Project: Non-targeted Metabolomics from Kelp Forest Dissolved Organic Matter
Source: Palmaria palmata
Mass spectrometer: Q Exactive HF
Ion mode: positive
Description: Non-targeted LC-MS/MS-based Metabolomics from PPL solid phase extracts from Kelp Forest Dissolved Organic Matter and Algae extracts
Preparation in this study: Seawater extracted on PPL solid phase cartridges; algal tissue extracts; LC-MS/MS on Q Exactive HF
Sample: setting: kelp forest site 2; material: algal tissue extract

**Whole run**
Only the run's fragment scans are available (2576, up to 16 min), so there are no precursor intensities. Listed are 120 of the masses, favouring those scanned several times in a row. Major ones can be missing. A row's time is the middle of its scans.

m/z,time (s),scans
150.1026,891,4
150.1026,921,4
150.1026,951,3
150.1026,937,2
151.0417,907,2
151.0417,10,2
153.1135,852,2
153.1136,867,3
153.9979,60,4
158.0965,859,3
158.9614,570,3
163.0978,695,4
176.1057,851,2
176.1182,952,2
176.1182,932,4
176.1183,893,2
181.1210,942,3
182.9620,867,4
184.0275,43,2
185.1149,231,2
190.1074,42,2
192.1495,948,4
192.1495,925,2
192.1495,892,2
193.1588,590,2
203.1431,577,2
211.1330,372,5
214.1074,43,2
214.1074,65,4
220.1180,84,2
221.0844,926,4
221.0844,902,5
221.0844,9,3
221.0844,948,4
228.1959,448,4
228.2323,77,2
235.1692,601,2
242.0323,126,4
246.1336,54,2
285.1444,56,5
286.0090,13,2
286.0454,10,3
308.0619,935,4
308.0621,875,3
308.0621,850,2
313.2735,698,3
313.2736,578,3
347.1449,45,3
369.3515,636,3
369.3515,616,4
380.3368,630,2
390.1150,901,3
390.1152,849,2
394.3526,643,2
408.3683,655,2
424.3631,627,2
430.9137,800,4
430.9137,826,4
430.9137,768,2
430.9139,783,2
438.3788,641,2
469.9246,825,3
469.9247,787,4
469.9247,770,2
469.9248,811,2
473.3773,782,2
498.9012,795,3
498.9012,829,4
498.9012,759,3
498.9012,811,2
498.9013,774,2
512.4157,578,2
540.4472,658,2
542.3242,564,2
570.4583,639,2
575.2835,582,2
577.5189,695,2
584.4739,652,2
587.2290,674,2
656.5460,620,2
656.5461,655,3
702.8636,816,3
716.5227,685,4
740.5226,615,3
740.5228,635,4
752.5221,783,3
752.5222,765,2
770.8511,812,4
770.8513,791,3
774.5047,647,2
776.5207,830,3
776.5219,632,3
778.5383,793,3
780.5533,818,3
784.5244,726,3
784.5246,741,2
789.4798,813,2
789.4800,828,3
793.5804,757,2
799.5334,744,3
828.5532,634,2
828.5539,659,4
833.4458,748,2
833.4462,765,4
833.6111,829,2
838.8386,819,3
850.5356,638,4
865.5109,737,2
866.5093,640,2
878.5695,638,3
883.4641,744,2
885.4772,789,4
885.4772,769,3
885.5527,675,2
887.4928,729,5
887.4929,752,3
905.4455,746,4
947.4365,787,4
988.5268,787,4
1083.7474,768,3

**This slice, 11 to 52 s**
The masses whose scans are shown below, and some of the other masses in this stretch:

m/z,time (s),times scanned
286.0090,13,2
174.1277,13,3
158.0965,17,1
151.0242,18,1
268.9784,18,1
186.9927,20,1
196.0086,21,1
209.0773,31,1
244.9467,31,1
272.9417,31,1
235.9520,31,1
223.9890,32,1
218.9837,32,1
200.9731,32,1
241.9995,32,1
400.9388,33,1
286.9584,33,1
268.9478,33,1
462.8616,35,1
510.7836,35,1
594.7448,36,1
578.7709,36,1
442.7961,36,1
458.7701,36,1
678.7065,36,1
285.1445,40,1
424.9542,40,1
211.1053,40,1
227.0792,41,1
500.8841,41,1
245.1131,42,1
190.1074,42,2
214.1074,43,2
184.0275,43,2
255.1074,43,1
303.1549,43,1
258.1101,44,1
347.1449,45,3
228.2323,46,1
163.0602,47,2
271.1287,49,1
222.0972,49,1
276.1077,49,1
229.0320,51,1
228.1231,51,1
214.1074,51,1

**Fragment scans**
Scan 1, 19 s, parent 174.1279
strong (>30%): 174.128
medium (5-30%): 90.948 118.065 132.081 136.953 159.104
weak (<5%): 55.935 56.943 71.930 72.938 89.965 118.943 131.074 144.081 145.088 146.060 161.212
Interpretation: Ion C12H16N+, likely [M+H]+ of C12H15N; structure open.
Candidates for C12H15N [M+H]+, with the chance of each: 2,2,4-Trimethyl-1,2-dihydroquinoline, CC1=CC(C)(C)Nc2ccccc21 0.13 | none of these 0.87
Annotated peaks: 118.065 C8H8N+ (loss of C4H8) | 131.074 C9H9N+• | 132.081 C9H10N+ (loss of C3H6) | 144.081 C10H10N+ (loss of C2H6) | 145.088 C10H11N+• | 159.104 C11H13N+• | 174.128 C12H16N+ precursor

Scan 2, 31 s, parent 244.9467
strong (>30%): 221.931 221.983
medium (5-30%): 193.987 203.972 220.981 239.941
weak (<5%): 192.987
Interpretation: Likely inorganic or metal-containing ion.

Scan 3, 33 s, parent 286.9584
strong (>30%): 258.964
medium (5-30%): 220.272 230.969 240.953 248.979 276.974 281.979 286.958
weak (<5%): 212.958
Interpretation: Likely inorganic or metal-containing ion.

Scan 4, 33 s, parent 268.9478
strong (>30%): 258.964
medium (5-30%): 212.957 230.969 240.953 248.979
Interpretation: Likely inorganic or metal-containing ion.

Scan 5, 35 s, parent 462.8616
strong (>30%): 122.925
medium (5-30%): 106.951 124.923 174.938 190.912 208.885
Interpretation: Likely inorganic or metal-containing ion.

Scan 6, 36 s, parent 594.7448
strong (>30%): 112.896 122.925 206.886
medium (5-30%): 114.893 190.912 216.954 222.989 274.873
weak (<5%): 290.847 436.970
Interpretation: Likely inorganic or metal-containing ion.

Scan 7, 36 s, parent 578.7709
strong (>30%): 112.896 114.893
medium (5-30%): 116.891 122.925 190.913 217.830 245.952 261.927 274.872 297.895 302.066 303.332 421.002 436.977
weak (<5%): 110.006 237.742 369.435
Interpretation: Likely inorganic or metal-containing ion.

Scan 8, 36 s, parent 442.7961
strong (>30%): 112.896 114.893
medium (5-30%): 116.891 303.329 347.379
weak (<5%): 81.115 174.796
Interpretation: Likely inorganic or metal-containing ion.

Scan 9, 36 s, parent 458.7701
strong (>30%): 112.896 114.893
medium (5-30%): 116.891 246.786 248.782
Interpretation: Likely inorganic or metal-containing ion.

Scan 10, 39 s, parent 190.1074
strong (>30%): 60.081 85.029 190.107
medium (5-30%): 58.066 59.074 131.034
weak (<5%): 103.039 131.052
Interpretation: Ion formula C8H16NO4+; adduct and structure open.
Annotated peaks: 58.066 C3H8N+ | 60.081 C3H10N+ | 85.029 C4H5O2+ | 103.039 C4H7O3+ (loss of C4H9NO) | 131.034 C5H7O4+ (loss of C3H9N) | 190.107 C8H16NO4+ precursor

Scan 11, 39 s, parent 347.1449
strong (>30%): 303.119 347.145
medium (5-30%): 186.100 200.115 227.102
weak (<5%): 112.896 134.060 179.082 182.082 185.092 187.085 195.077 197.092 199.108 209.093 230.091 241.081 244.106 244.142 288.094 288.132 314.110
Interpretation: Likely Porphyra-334, COC1=C(NC(C(=O)O)C(C)O)CC(O)(CO)CC1=NCC(=O)O (C14H22N2O8, [M+H]+). Class: Carboxylic acids and derivatives.
Candidates for C14H22N2O8 [M+H]+, with the chance of each: Porphyra-334, COC1=C(NC(C(=O)O)C(C)O)CC(O)(CO)CC1=NCC(=O)O 0.80 | none of these 0.20
Annotated peaks: 134.060 C8H8NO+ | 179.082 C9H11N2O2+ | 182.082 C9H12NO3+ | 185.092 C8H13N2O3+ | 195.077 C9H11N2O3+ | 197.092 C9H13N2O3+ | 199.108 C9H15N2O3+ | 209.093 C10H13N2O3+ | 288.132 C12H20N2O6+• | 303.119 C12H19N2O7+ (loss of C2H4O) | 347.145 C14H23N2O8+ precursor

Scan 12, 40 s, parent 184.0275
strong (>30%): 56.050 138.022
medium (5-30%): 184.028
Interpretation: Best structure, with high confidence: Homocysteic acid, NC(CCS(=O)(=O)O)C(=O)O (C4H9NO5S, [M+H]+). Class: Carboxylic acids and derivatives.
Candidates for C4H9NO5S [M+H]+, with the chance of each: Homocysteic acid, NC(CCS(=O)(=O)O)C(=O)O 0.92 | none of these 0.08
Annotated peaks: 56.050 C3H6N+ | 138.022 C3H8NO3S+ (loss of CH2O2) | 184.028 C4H10NO5S+ precursor

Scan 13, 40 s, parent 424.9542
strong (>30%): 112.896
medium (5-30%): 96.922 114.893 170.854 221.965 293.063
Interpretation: Likely inorganic or metal-containing ion.

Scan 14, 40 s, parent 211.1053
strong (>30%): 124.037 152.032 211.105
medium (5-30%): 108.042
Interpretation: Ion C8H16N2NaO3+, likely [M+Na]+ of C8H16N2O3; structure open.
Candidates for C8H16N2O3 [M+Na]+, with the chance of each: DIBOA tetrahexose, C[N+](C)(C)C(CCC(N)=O)C(=O)[O-] 0.25 | none of these 0.75
Annotated peaks: 108.042 C4H7NNaO+ | 124.037 C4H7NNaO2+ (loss of C4H9NO) | 152.032 C5H7NNaO3+ (loss of C3H9N) | 211.105 C8H16N2NaO3+ precursor

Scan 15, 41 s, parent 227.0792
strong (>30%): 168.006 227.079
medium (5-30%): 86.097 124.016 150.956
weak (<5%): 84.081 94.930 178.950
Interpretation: Appears at about the same time as scan 14, and together they fit one molecule, C8H16N2O3, as [M+Na]+ there and [M+K]+ here. Without that clue: Precursor loses C3H9N to 168.006. By mass alone: 86.097 C5H12N+.

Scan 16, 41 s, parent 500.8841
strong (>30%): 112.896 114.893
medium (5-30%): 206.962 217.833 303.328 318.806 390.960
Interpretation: Likely inorganic or metal-containing ion.

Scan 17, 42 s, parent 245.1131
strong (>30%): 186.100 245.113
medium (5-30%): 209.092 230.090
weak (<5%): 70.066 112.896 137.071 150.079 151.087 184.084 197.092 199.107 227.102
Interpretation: Likely Palythine, COC1=C(NCC(=O)O)CC(O)(CO)CC1=N (C10H16N2O5, [M+H]+). Class: Carboxylic acids and derivatives.
Candidates for C10H16N2O5 [M+H]+, with the chance of each: Palythine, COC1=C(NCC(=O)O)CC(O)(CO)CC1=N 0.79 | none of these 0.21
Annotated peaks: 70.066 C4H8N+ | 137.071 C7H9N2O+ | 151.087 C8H11N2O+ (loss of C2H6O4) | 197.092 C9H13N2O3+ (loss of CH4O2) | 199.107 C9H15N2O3+ (loss of CH2O2) | 209.092 C10H13N2O3+ (loss of 2 H2O) | 227.102 C10H15N2O4+ (loss of H2O) | 230.090 C9H14N2O5+• | 245.113 C10H17N2O5+ precursor

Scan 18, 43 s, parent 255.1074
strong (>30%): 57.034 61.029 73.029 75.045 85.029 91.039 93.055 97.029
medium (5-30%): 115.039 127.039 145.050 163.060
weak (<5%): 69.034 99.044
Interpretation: Ion C9H19O8+, likely [M+H]+ of C9H18O8; structure open. Class: Glycerolipids.
Candidates for C9H18O8 [M+H]+, with the chance of each: OCC(O)COC1OC(CO)C(O)C(O)C1O 0.45 | 2-(alpha-galactosyl)glycerol, OCC(CO)OC1OC(CO)C(O)C(O)C1O 0.22 | OCC(CO)OC1(O)COC(CO)C(O)C1O 0.05 | none of these 0.28
Annotated peaks: 57.034 C3H5O+ | 61.029 C2H5O2+ | 69.034 C4H5O+ | 73.029 C3H5O2+ | 75.045 C3H7O2+ | 85.029 C4H5O2+ | 91.039 C3H7O3+ | 93.055 C3H9O3+ | 97.029 C5H5O2+ | 99.044 C5H7O2+ | 115.039 C5H7O3+ | 127.039 C6H7O3+ | 145.050 C6H9O4+ | 163.060 C6H11O5+ (loss of C3H8O3)

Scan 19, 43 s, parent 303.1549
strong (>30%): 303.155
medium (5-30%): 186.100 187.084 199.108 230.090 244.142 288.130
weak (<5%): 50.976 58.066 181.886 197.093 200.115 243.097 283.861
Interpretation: Tentatively COC1=C(NCC(C)O)CC(O)(CO)CC1=NCC(=O)O or a related isomer (C13H22N2O6, [M+H]+).
Annotated peaks: 58.066 C3H8N+ | 197.093 C9H13N2O3+ | 199.108 C9H15N2O3+ | 230.090 C9H14N2O5+• | 303.155 C13H23N2O6+ precursor

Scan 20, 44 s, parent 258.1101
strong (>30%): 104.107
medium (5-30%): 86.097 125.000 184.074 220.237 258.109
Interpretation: Glycero-3-phosphocholine, C8H21NO6P, [M]+, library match (level 2). SMILES C[N+](C)(C)CCOP(=O)(O)OCC(O)CO. Compound class: Lipids and lipid-like molecules / Glycerophospholipids.
Annotated peaks: 86.097 C5H12N+ | 104.107 C5H14NO+ | 125.000 C2H6O4P+ | 184.074 C5H15NO4P+ (loss of C3H6O2) | 258.109 C8H21NO6P+ precursor

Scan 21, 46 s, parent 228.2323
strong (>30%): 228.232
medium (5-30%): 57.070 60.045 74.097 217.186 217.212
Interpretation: Ion C14H30NO+, likely [M+H]+ of C14H29NO; structure open.
Annotated peaks: 57.070 C4H9+ | 60.045 C2H6NO+ | 74.097 C4H12N+ | 228.232 C14H30NO+ precursor

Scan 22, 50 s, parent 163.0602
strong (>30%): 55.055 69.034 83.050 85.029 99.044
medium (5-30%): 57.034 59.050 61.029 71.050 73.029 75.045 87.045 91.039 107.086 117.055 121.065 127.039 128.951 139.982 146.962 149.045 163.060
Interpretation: Ion formula C6H11O5+; adduct and structure open.
Annotated peaks: 55.055 C4H7+ | 57.034 C3H5O+ | 59.050 C3H7O+ | 61.029 C2H5O2+ | 69.034 C4H5O+ (loss of C2H6O4) | 71.050 C4H7O+ (loss of C2H4O4) | 73.029 C3H5O2+ (loss of C3H6O3) | 75.045 C3H7O2+ (loss of C3H4O3) | 83.050 C5H7O+ (loss of CH4O4) | 85.029 C4H5O2+ (loss of C2H6O3) | 87.045 C4H7O2+ (loss of C2H4O3) | 91.039 C3H7O3+ (loss of C3H4O2) | 99.044 C5H7O2+ (loss of CH2O2 + H2O) | 117.055 C5H9O3+ (loss of CH2O2) | 127.039 C6H7O3+ (loss of 2 H2O) | 149.045 C5H9O5+ (loss of CH2) | 163.060 C6H11O5+ precursor

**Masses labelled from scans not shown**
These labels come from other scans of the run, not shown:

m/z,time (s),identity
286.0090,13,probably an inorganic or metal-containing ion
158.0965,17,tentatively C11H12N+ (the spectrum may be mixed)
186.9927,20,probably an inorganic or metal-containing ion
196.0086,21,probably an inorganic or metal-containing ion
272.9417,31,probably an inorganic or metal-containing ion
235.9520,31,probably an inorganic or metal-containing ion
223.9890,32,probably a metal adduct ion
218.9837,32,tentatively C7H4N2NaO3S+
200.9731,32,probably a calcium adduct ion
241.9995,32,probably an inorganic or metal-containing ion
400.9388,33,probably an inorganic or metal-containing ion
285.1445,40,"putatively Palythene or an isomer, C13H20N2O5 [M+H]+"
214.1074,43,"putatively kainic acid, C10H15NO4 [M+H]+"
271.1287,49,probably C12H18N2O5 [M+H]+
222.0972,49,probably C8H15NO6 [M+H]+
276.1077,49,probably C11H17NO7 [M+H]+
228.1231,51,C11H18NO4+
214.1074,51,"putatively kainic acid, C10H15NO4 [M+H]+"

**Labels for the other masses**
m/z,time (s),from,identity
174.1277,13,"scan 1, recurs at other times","probably C12H15N [M+H]+ (perhaps background, or a peak's tail)"
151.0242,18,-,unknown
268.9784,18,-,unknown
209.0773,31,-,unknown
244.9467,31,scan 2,probably an inorganic or metal-containing ion
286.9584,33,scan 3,probably an inorganic or metal-containing ion
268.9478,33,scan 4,probably an inorganic or metal-containing ion
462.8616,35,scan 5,probably an inorganic or metal-containing ion
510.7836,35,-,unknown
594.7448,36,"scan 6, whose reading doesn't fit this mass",unknown
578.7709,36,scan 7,probably an inorganic or metal-containing ion
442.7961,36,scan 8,probably an inorganic or metal-containing ion
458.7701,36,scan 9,probably an inorganic or metal-containing ion
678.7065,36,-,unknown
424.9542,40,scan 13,probably an inorganic or metal-containing ion
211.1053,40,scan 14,probably C8H16N2O3 [M+Na]+
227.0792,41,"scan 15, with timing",probably [M+K]+ of the molecule that gives 211.1053 (C8H16N2O3)
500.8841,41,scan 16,probably an inorganic or metal-containing ion
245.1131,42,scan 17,"likely Palythine, C10H16N2O5 [M+H]+"
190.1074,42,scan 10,C8H16NO4+
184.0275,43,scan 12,"Homocysteic acid, C4H9NO5S [M+H]+"
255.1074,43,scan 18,probably C9H18O8 [M+H]+
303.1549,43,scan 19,"tentatively COC1=C(NCC(C)O)CC(O)(CO)CC1=NCC(=O)O or an isomer, C13H22N2O6 [M+H]+"
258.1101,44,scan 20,"putatively Glycero-3-phosphocholine, C8H21NO6P [M]+"
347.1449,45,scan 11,"likely Porphyra-334, C14H22N2O8 [M+H]+"
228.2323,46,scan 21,probably C14H29NO [M+H]+
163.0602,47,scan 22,C6H11O5+
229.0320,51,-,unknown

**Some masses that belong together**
- At 40 s, 2 masses probably come from one molecule, C8H16N2O3: 211.1053 [M+Na]+ and 227.0792 [M+K]+.